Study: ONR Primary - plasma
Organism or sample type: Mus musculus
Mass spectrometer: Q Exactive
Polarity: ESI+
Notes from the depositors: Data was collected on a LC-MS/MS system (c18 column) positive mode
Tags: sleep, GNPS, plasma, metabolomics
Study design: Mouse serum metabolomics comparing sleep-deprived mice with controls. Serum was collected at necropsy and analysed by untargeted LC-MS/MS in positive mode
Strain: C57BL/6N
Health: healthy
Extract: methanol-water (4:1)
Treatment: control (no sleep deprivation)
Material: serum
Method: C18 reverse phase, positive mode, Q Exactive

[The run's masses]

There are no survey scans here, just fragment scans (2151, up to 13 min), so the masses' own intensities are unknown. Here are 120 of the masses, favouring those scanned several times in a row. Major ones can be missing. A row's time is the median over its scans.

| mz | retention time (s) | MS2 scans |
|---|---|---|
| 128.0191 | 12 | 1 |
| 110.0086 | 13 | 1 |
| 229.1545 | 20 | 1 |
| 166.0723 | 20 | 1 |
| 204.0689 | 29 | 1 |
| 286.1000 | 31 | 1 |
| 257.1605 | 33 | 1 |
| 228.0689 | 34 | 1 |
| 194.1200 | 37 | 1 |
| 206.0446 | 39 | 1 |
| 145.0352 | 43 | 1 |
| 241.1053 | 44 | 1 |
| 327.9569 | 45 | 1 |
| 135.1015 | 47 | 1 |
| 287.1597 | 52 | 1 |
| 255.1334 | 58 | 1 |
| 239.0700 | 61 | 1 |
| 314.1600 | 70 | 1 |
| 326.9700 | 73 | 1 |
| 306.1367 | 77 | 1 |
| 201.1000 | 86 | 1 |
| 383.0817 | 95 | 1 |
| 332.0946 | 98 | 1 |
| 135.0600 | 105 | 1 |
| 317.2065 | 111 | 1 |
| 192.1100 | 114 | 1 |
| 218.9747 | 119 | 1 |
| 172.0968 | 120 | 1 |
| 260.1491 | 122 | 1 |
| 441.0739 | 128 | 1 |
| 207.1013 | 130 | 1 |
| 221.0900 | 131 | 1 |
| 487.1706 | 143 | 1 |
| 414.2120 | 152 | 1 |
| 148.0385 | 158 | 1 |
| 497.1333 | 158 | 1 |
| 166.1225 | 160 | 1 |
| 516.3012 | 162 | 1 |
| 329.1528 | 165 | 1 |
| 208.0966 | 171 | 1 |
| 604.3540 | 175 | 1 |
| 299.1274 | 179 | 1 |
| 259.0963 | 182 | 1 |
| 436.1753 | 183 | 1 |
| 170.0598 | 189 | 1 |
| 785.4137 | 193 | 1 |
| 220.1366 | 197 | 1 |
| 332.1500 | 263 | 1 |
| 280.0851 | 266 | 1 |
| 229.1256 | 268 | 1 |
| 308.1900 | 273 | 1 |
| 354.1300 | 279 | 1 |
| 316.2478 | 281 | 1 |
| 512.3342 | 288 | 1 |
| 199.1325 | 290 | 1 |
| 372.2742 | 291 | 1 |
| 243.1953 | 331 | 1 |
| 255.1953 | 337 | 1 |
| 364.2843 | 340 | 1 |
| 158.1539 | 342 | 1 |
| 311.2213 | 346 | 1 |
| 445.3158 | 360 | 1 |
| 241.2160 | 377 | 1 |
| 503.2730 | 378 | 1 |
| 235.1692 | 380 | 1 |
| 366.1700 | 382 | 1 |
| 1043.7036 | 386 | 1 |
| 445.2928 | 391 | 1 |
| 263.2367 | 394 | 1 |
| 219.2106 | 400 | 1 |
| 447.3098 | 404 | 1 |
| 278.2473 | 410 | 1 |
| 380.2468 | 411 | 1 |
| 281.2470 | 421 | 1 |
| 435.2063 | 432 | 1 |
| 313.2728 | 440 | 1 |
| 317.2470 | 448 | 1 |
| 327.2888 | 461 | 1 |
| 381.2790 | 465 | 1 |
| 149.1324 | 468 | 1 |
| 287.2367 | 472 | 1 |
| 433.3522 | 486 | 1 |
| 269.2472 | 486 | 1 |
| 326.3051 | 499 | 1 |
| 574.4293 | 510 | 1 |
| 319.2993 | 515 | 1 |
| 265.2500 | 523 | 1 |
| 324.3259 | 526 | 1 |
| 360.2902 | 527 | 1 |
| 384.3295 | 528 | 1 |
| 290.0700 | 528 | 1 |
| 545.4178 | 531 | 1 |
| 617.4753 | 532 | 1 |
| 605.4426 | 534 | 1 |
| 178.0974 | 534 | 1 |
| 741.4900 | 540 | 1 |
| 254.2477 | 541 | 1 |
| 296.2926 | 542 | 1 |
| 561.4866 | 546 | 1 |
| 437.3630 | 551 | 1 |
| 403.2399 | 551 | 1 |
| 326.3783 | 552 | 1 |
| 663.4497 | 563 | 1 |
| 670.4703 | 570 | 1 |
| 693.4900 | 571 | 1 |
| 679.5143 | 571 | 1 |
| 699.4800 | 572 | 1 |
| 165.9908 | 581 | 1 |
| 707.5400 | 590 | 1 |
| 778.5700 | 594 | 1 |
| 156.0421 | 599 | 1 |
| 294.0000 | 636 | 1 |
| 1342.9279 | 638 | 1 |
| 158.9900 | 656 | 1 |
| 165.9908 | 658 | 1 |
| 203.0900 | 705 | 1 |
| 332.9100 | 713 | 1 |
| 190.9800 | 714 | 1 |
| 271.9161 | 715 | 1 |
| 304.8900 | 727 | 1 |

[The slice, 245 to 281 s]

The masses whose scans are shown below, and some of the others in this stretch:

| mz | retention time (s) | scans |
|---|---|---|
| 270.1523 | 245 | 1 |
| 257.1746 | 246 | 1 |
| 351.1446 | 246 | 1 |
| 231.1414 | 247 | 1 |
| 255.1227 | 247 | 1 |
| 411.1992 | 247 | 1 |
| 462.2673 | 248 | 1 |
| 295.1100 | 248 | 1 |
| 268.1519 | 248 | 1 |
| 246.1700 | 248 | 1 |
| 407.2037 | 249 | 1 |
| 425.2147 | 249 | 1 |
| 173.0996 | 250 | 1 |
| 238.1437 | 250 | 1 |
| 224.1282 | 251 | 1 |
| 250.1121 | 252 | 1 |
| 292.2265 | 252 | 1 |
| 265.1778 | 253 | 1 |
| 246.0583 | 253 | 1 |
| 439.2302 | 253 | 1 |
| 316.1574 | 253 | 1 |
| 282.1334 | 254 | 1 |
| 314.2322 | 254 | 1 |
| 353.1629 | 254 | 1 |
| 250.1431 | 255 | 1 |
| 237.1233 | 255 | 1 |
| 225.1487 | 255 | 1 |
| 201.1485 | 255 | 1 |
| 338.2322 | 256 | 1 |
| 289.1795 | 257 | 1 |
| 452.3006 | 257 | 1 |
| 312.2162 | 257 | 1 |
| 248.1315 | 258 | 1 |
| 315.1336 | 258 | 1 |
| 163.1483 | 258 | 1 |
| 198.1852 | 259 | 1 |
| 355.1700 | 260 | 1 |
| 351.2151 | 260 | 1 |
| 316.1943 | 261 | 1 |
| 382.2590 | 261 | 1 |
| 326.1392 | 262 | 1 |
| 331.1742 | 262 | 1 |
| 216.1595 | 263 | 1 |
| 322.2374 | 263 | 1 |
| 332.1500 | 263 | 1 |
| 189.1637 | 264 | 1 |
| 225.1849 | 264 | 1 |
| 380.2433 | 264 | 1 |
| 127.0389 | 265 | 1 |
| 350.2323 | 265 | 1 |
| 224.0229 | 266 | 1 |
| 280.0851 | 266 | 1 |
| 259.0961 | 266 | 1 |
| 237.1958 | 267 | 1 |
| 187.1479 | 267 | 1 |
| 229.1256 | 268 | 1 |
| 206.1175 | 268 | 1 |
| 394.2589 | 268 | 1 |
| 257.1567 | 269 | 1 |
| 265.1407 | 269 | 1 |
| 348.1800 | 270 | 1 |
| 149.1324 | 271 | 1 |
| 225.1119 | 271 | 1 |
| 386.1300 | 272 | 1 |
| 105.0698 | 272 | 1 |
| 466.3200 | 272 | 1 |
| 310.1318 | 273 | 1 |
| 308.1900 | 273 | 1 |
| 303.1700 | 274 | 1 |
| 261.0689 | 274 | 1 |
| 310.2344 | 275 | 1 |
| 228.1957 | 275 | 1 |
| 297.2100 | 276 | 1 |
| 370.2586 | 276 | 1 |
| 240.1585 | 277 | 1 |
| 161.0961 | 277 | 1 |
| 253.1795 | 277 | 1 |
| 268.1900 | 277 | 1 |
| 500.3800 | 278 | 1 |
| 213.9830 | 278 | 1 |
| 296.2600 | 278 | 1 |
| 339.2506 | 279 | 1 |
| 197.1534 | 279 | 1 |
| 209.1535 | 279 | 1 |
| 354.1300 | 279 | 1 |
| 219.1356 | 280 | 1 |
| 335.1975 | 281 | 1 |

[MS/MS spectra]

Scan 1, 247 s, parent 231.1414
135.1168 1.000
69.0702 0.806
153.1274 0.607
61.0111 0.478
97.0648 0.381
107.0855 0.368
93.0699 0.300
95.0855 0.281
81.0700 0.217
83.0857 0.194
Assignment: Assigned ions: 153.1274 C10H17O+, 135.1168 C10H15+, 69.0702 C5H9+. Ion formula C12H23O2S+; adduct and structure open.

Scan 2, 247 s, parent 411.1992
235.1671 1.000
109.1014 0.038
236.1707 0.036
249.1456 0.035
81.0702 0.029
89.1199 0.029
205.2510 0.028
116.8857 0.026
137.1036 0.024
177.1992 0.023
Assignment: Mass differences fit C6H8O6 to 235.1671. Ion formula probably C19H32NaO8+.

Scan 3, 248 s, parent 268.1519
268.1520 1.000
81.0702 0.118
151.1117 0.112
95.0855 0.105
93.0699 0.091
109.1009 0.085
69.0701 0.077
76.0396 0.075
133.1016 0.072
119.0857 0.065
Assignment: Likely formula C12H23NO4 ([M+Na]+, ion C12H23NNaO4+). Class: Carboxylic acids and derivatives. This ion alone may not settle the call.

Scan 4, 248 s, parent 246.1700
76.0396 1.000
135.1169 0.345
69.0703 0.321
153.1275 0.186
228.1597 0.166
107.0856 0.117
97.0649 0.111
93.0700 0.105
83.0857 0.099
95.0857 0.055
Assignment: Elutes with scan 3, and the two masses fit one molecule, C12H23NO4, as [M+Na]+ there and [M+H]+ here. Neutral losses: H2O (water) to 228.1597. [M+H]+ of 3-hydroxydecanoyl glycine (C12H23NO4); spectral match. CCCCCCCC(O)CC(=O)NCC(=O)O

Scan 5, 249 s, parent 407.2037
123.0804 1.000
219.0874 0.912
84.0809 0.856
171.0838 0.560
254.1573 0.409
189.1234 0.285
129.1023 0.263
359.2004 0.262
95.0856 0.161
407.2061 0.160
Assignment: Peaks explained: 219.0874 C10H19OS2+, 123.0804 C8H11O+. Likely formula C18H34N2O4S2 ([M+H]+, ion C18H35N2O4S2+).
Structure candidates for C18H34N2O4S2 [M+H]+, most likely first: CSCCC(CCCCC(=O)NCCCCC(NC(C)=O)C(=O)O)SC (in silico): 12%; none of these: 88%

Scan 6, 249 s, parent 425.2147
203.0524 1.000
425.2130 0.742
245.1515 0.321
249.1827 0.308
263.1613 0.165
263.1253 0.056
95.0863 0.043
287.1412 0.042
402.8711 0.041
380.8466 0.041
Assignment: Peaks explained: 263.1613 C14H24NaO3+, 263.1253 C13H20NaO4+, 249.1827 C14H26NaO2+, 245.1515 C14H22NaO2+, 203.0524 C6H12NaO6+, 95.0863 C7H11+. Likely formula C20H34O8 ([M+Na]+, ion C20H34NaO8+). Class: Prenol lipids.
Structure candidates for C20H34O8 [M+Na]+, most likely first: CC(C)(OC1OC(CO)C(O)C(O)C1O)C1CCC2(CO)CCCC(=O)C2C1 (in silico): 20%; none of these: 80%

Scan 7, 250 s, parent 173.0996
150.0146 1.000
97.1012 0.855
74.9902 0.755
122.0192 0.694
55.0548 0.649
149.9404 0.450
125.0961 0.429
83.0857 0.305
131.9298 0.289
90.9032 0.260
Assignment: Mass differences fit CH4S to 125.0961. Fragments with one fitting formula: 125.0961 C8H13O+, 97.1012 C7H13+, 83.0857 C6H11+, 55.0548 C4H7+.

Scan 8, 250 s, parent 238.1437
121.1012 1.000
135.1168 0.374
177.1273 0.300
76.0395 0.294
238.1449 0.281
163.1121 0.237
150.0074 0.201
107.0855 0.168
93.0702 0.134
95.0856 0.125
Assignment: Mass differences fit C2H5NO2 to 163.1121. Fragment formulas: 135.1168 C10H15+, 121.1012 C9H13+. A weak lead: FA 11:3 amide of glycine, C13H19NO3, [M+H]+.

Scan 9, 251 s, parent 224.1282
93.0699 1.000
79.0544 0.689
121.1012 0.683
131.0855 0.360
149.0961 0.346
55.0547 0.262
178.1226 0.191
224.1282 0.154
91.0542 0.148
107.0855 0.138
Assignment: Assigned product ions: 121.1012 C9H13+, 93.0699 C7H9+, 79.0544 C6H7+. Ion formula C12H18NO3+; adduct and structure open. Class: Carboxylic acids and derivatives.

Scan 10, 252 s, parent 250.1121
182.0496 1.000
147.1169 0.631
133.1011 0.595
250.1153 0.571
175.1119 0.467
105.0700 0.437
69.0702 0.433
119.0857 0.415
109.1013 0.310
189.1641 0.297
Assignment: Mass differences fit C5H8 to 182.0496. Fragments with one fitting formula: 147.1169 C11H15+, 133.1011 C10H13+, 119.0857 C9H11+, 105.0700 C8H9+, 69.0702 C5H9+.

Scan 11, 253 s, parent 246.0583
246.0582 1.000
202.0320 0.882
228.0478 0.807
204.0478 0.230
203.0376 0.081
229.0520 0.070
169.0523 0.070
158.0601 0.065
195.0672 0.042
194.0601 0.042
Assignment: Mass differences fit H2O to 228.0478, C2H2O to 204.0478. Fragments: 228.0478 C13H10NOS+, 204.0478 C11H10NOS+, 202.0320 C11H8NOS+. Likely formula C13H11NO2S ([M+H]+, ion C13H12NO2S+).

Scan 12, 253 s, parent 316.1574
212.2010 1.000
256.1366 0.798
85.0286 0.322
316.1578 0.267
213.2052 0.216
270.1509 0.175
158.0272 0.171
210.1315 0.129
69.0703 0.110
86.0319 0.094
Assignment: Mass differences fit C2H4O2 to 256.1366. Candidate ion formulas, none certain: C15H26NO4S+, score 0.83. The first would be C15H25NO4S as [M+H]+. If C15H26NO4S+: peaks explained: 256.1366 C13H22NO2S+, 212.2010 C13H26NO+, 85.0286 C4H5O2+.

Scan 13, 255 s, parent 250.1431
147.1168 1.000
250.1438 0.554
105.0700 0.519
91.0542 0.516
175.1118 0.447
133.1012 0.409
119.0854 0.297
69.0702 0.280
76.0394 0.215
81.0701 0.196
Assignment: Assigned ions: 175.1118 C12H15O+, 147.1168 C11H15+, 105.0700 C8H9+, 91.0542 C7H7+. Ion formula C14H20NO3+; adduct and structure open. Class: Carboxylic acids and derivatives.

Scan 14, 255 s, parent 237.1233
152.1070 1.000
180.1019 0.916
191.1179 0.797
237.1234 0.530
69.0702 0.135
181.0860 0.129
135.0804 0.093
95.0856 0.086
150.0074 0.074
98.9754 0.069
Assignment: Peaks explained: 191.1179 C11H15N2O+, 180.1019 C10H14NO2+, 152.1070 C9H14NO+. Likely formula C12H16N2O3 ([M+H]+, ion C12H17N2O3+). Class: Carboxylic acids and derivatives.
Structure candidates for C12H16N2O3 [M+H]+, most likely first: CCCCc1ccc(C(=O)NCC(=O)O)nc1 (in silico): 22%; none of these: 78%

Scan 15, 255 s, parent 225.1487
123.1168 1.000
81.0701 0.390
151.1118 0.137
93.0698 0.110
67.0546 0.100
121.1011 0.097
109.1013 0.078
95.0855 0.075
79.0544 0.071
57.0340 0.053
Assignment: Assigned ions: 123.1168 C9H15+, 81.0701 C6H9+. Ion formula C13H21O3+; adduct and structure open.

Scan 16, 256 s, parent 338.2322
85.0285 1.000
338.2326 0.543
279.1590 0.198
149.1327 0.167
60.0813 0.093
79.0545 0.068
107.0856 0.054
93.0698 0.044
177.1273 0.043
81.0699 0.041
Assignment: Fragments: 279.1590 C16H23O4+, 149.1327 C11H17+, 85.0285 C4H5O2+, 60.0813 C3H10N+. CAR 12:3, C19H31NO4, [M+H]+; acylcarnitine by its class-specific fragments.

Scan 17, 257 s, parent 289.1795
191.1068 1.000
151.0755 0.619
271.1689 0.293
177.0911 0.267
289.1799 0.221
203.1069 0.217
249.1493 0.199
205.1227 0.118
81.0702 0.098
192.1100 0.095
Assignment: Peaks explained: 191.1068 C12H15O2+, 151.0755 C9H11O2+. Ion formula C18H25O3+; adduct and structure open.

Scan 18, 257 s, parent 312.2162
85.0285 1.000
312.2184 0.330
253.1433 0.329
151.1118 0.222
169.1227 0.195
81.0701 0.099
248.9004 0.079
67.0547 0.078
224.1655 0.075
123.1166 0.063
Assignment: Assigned product ions: 253.1433 C14H21O4+, 151.1118 C10H15O+, 85.0285 C4H5O2+. Level 3: CAR 10:2 | C17H29NO4 | [M+H]+. The chain is known only by its carbons and double bonds.

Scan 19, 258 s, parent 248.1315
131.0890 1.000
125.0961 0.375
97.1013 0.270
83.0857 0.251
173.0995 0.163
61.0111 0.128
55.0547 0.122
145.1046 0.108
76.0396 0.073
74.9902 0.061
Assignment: Ion formula C11H22NO3S+; adduct and structure open. Class: Carboxylic acids and derivatives.

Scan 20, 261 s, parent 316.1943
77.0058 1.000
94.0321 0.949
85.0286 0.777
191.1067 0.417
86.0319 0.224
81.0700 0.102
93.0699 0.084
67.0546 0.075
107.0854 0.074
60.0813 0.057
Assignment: Peaks explained: 94.0321 C2H8NOS+, 93.0699 C7H9+, 85.0286 C4H5O2+, 81.0700 C6H9+, 77.0058 C2H5OS+, 67.0546 C5H7+. Ion formula C16H30NO3S+; adduct and structure open.

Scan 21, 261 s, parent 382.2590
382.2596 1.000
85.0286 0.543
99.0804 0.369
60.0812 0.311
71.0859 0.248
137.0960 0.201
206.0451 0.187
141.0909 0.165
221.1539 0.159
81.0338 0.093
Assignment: Fragments: 141.0909 C8H13O2+, 137.0960 C9H13O+, 99.0804 C6H11O+, 85.0286 C4H5O2+, 71.0859 C5H11+, 60.0812 C3H10N+. acylcarnitine; CAR 14:3;O; C21H35NO5; [M+H]+.

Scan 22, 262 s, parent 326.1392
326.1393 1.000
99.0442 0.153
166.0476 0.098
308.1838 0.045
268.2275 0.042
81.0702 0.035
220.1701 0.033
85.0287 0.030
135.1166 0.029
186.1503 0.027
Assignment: Fragments with one fitting formula: 135.1166 C10H15+, 99.0442 C5H7O2+, 85.0287 C4H5O2+, 81.0702 C6H9+.

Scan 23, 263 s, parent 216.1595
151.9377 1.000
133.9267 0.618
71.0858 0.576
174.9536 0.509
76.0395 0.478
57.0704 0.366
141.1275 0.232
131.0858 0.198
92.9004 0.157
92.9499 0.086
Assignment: Mass differences fit C2H5NO2 to 141.1275. Fragments: 141.1275 C9H17O+, 76.0395 C2H6NO2+, 71.0858 C5H11+, 57.0704 C4H9+. Likely formula C11H21NO3 ([M+H]+, ion C11H22NO3+).

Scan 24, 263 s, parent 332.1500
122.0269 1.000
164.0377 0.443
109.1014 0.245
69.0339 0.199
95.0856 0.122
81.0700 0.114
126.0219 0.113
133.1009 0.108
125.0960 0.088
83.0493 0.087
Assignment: Fragments with one fitting formula: 133.1009 C10H13+, 109.1014 C8H13+, 95.0856 C7H11+, 81.0700 C6H9+, 69.0339 C4H5O+. Candidate ion formulas, none certain: C13H27NNaO5S+, score 0.08.

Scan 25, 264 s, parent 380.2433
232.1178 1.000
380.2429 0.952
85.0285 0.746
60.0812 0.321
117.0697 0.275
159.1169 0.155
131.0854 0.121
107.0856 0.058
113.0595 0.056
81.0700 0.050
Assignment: Peaks explained: 232.1178 C10H18NO5+, 85.0285 C4H5O2+, 60.0812 C3H10N+. Lipid: CAR 14:4;O (C21H33NO5, [M+H]+).

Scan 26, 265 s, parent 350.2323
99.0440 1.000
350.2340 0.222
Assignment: Ion formula C20H32NO4+; adduct and structure open.

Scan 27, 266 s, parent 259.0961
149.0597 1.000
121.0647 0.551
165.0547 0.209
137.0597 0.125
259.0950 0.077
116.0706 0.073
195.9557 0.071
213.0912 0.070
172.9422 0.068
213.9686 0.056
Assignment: Assigned product ions: 165.0547 C9H9O3+, 149.0597 C9H9O2+, 137.0597 C8H9O2+, 121.0647 C8H9O+. Ion formula C15H15O4+; adduct and structure open. Class: Stilbenes.

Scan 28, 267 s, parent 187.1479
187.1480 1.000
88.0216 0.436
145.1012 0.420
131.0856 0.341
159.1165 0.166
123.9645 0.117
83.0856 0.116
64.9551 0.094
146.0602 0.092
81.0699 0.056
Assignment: Mass differences fit C2H4 to 159.1165, C3H6 to 145.1012, C4H8 to 131.0856. Peaks explained: 159.1165 C12H15+, 145.1012 C11H13+, 131.0856 C10H11+, 83.0856 C6H11+, 81.0699 C6H9+. Ion formula C14H19+; adduct and structure open.

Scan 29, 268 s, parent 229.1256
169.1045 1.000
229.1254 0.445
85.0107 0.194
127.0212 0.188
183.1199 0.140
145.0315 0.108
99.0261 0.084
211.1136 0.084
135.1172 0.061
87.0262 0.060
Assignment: Fragment formulas: 169.1045 C10H17S+, 127.0212 C6H7OS+, 85.0107 C4H5S+. Ion formula C12H21O2S+; adduct and structure open.

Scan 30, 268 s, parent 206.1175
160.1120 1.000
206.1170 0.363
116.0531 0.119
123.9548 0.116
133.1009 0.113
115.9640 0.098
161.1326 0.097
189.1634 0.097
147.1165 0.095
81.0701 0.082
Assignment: Fragments: 160.1120 C11H14N+, 147.1165 C11H15+, 133.1009 C10H13+, 81.0701 C6H9+. Ion formula C12H16NO2+; adduct and structure open.

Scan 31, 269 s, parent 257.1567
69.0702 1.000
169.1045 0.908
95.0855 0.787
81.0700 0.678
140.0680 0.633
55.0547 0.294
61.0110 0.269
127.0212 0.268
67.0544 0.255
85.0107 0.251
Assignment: Fragment formulas: 169.1045 C10H17S+, 95.0855 C7H11+, 81.0700 C6H9+, 69.0702 C5H9+. Ion formula probably C14H25O2S+.

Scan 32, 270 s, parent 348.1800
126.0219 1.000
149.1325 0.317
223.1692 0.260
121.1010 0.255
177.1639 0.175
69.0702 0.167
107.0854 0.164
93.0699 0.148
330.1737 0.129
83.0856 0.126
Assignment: Ion formula probably C19H26NO5+. The call may need more than this one scan.

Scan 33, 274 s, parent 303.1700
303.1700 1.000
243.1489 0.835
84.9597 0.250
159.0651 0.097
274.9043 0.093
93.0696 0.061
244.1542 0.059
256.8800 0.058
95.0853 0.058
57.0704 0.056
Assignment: Mass differences fit C2H4O2 to 243.1489. Peaks explained: 243.1489 C15H19N2O+, 95.0853 C7H11+, 93.0696 C7H9+. Likely formula C17H22N2O3 ([M+H]+, ion C17H23N2O3+).

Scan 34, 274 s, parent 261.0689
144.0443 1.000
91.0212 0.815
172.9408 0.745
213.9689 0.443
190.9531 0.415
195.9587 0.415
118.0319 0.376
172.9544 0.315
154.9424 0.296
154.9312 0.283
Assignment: Unassigned.

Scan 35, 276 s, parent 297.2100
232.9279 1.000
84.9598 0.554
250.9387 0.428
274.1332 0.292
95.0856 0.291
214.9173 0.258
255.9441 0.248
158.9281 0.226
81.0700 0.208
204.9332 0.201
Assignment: Fragments with one fitting formula: 95.0856 C7H11+, 81.0700 C6H9+.

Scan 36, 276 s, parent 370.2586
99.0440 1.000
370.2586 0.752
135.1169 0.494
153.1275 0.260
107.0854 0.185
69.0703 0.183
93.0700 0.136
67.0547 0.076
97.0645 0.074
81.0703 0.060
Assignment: Peaks explained: 135.1169 C10H15+, 99.0440 C5H7O2+. Ion formula C20H36NO5+; adduct and structure open.

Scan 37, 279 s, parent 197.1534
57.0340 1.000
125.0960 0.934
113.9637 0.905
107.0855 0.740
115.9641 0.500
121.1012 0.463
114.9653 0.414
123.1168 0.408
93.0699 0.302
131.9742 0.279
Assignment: Assigned ions: 125.0960 C8H13O+, 123.1168 C9H15+, 121.1012 C9H13+, 107.0855 C8H11+, 93.0699 C7H9+, 57.0340 C3H5O+. Ion formula C12H21O2+; adduct and structure open.

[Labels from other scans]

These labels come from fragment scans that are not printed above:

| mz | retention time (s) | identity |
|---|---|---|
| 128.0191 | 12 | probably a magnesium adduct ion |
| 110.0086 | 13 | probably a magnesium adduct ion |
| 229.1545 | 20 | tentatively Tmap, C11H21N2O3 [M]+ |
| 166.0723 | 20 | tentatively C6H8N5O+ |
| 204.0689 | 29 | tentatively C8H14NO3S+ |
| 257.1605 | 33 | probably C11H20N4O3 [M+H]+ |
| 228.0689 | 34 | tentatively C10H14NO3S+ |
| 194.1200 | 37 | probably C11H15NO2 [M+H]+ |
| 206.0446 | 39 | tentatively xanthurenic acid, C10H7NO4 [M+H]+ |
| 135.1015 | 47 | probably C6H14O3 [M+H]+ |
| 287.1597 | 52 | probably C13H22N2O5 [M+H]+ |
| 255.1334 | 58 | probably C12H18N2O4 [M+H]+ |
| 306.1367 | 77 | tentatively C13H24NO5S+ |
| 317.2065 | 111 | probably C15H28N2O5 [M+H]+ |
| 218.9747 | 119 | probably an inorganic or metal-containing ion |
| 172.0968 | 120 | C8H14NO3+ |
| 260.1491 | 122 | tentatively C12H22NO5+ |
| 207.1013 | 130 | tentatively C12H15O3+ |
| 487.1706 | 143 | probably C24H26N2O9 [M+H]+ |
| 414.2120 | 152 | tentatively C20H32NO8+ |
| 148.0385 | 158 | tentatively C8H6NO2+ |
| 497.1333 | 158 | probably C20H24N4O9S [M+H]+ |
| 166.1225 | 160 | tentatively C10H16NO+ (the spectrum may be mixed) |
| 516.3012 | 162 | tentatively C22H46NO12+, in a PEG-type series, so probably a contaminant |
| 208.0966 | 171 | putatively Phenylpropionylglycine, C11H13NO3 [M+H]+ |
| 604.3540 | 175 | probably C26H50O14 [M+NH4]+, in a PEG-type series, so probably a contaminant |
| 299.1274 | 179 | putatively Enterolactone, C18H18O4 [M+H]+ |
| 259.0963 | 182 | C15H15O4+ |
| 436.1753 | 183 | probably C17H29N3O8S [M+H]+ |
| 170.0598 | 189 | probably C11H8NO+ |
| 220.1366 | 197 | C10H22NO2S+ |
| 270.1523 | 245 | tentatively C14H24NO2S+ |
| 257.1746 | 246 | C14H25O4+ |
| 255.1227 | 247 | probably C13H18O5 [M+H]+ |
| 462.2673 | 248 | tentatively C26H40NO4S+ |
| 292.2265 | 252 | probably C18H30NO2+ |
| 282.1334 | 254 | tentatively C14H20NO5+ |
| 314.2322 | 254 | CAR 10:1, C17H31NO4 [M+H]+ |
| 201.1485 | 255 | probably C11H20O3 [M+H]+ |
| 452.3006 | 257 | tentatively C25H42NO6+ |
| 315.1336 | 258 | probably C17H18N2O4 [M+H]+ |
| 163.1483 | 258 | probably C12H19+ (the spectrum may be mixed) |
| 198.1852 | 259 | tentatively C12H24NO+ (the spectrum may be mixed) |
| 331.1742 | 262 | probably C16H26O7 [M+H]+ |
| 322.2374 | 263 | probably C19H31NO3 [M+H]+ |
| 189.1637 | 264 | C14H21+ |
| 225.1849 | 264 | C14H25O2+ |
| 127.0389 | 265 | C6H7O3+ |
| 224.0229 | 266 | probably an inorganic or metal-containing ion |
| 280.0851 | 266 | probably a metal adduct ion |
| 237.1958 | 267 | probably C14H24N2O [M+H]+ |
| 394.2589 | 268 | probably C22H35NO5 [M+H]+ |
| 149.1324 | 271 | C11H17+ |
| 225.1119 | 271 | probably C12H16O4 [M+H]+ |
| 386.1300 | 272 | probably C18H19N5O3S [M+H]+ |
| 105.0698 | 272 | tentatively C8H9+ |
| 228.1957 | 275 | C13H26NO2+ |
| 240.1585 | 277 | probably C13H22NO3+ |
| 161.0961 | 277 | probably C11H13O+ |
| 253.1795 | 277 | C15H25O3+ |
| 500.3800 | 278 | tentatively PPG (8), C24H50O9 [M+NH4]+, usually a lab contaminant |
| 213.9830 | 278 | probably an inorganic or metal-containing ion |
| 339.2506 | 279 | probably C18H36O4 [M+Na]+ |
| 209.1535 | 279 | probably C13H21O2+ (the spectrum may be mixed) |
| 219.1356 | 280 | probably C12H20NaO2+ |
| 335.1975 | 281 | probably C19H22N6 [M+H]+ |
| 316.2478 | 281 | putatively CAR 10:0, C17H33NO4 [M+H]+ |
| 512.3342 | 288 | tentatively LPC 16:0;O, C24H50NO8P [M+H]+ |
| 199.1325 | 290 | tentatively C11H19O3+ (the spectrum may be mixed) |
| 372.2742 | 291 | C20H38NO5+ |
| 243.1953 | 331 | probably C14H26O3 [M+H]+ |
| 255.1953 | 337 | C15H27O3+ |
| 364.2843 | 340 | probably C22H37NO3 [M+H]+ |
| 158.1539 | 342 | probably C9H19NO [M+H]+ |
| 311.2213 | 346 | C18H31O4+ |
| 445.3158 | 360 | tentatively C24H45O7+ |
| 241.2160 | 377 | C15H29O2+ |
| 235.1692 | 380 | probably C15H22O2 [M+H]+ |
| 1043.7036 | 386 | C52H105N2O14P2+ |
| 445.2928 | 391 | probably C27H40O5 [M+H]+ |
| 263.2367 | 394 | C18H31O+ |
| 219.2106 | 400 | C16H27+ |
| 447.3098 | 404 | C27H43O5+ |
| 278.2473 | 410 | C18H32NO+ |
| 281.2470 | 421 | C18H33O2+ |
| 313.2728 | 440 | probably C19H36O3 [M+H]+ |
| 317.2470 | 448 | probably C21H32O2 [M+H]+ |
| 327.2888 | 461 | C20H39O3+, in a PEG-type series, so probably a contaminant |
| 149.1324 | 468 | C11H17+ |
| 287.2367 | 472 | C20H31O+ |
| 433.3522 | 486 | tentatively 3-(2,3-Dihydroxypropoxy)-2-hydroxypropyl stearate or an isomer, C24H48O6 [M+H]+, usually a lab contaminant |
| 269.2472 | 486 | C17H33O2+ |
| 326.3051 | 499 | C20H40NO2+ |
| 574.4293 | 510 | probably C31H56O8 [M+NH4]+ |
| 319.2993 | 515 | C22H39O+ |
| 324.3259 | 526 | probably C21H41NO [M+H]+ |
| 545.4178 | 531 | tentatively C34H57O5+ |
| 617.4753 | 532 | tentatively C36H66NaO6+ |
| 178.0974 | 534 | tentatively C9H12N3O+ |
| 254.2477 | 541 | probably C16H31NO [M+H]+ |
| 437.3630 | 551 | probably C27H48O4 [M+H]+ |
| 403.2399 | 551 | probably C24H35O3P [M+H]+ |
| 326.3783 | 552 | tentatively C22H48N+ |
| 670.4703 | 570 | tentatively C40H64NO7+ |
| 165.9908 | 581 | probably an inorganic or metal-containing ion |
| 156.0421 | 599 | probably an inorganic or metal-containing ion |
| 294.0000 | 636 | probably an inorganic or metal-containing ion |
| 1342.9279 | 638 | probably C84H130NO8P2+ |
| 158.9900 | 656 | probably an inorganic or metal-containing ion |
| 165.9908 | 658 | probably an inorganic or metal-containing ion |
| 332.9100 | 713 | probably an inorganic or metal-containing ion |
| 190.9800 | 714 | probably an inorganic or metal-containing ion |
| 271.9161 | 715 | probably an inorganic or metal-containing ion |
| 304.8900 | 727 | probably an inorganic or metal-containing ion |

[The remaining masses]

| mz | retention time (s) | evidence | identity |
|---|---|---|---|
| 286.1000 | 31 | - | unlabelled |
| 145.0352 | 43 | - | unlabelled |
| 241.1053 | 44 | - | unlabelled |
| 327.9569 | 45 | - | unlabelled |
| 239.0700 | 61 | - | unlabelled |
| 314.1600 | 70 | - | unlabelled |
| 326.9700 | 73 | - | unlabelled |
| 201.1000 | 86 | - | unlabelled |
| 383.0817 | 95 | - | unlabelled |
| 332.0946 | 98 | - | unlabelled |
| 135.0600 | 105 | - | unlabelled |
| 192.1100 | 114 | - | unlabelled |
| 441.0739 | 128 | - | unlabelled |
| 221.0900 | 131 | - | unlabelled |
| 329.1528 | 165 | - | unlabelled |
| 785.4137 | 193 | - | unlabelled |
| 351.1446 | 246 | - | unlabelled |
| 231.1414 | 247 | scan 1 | C12H23O2S+ |
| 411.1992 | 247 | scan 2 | tentatively C19H32NaO8+ |
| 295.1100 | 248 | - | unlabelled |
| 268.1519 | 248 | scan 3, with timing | probably [M+Na]+ of the molecule that gives 246.1700 (putatively 3-hydroxydecanoyl glycine) |
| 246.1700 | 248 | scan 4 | putatively 3-hydroxydecanoyl glycine, C12H23NO4 [M+H]+ |
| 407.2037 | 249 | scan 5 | probably C18H34N2O4S2 [M+H]+ |
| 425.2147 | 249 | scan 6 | probably C20H34O8 [M+Na]+ |
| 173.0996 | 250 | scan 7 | unlabelled |
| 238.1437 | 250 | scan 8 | tentatively FA 11:3 amide of glycine, C13H19NO3 [M+H]+ |
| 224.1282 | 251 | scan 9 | C12H18NO3+ |
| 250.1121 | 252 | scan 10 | unlabelled |
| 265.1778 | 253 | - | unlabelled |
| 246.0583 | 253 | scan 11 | probably C13H11NO2S [M+H]+ |
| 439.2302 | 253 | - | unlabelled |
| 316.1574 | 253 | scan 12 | unlabelled |
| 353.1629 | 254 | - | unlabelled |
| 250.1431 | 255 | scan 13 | C14H20NO3+ |
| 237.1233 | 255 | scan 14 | probably C12H16N2O3 [M+H]+ |
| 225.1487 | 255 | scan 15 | C13H21O3+ |
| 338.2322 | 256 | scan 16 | CAR 12:3, C19H31NO4 [M+H]+ |
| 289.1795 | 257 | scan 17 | C18H25O3+ |
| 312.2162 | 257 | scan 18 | CAR 10:2, C17H29NO4 [M+H]+ |
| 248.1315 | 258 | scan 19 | C11H22NO3S+ |
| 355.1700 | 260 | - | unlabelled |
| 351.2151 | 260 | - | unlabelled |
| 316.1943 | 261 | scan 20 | C16H30NO3S+ |
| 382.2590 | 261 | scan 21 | CAR 14:3;O, C21H35NO5 [M+H]+ |
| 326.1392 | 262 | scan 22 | unlabelled |
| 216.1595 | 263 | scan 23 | probably C11H21NO3 [M+H]+ |
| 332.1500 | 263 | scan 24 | unlabelled |
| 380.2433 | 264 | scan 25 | CAR 14:4;O, C21H33NO5 [M+H]+ |
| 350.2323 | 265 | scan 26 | C20H32NO4+ |
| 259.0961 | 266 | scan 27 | C15H15O4+ |
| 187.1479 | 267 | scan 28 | C14H19+ |
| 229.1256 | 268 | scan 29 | C12H21O2S+ |
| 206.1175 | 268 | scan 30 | C12H16NO2+ |
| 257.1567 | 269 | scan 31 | tentatively C14H25O2S+ |
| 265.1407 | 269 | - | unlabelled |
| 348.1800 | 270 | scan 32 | tentatively C19H26NO5+ |
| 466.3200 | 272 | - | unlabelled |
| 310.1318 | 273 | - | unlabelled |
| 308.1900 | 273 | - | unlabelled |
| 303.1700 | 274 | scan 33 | probably C17H22N2O3 [M+H]+ |
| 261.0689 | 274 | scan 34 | unlabelled |
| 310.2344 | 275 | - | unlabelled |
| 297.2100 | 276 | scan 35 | unlabelled |
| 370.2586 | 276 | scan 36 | C20H36NO5+ |
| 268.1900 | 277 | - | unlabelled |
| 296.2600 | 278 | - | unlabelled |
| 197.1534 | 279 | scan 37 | C12H21O2+ |
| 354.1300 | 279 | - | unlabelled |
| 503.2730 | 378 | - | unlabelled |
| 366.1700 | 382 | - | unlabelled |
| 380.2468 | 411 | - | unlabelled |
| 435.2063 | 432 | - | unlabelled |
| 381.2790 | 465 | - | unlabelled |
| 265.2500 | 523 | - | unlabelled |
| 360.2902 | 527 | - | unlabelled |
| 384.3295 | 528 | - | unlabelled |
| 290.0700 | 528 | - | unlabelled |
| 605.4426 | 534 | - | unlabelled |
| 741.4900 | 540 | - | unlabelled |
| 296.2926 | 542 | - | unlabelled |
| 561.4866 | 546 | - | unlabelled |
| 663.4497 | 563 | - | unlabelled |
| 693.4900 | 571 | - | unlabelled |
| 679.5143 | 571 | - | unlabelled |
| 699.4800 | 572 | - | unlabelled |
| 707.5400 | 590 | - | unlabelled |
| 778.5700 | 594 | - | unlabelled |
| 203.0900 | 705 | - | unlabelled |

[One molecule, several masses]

- At 248 s, 2 masses probably come from one molecule, putatively 3-hydroxydecanoyl glycine (C12H23NO4): 246.1700 [M+H]+ and 268.1519 [M+Na]+.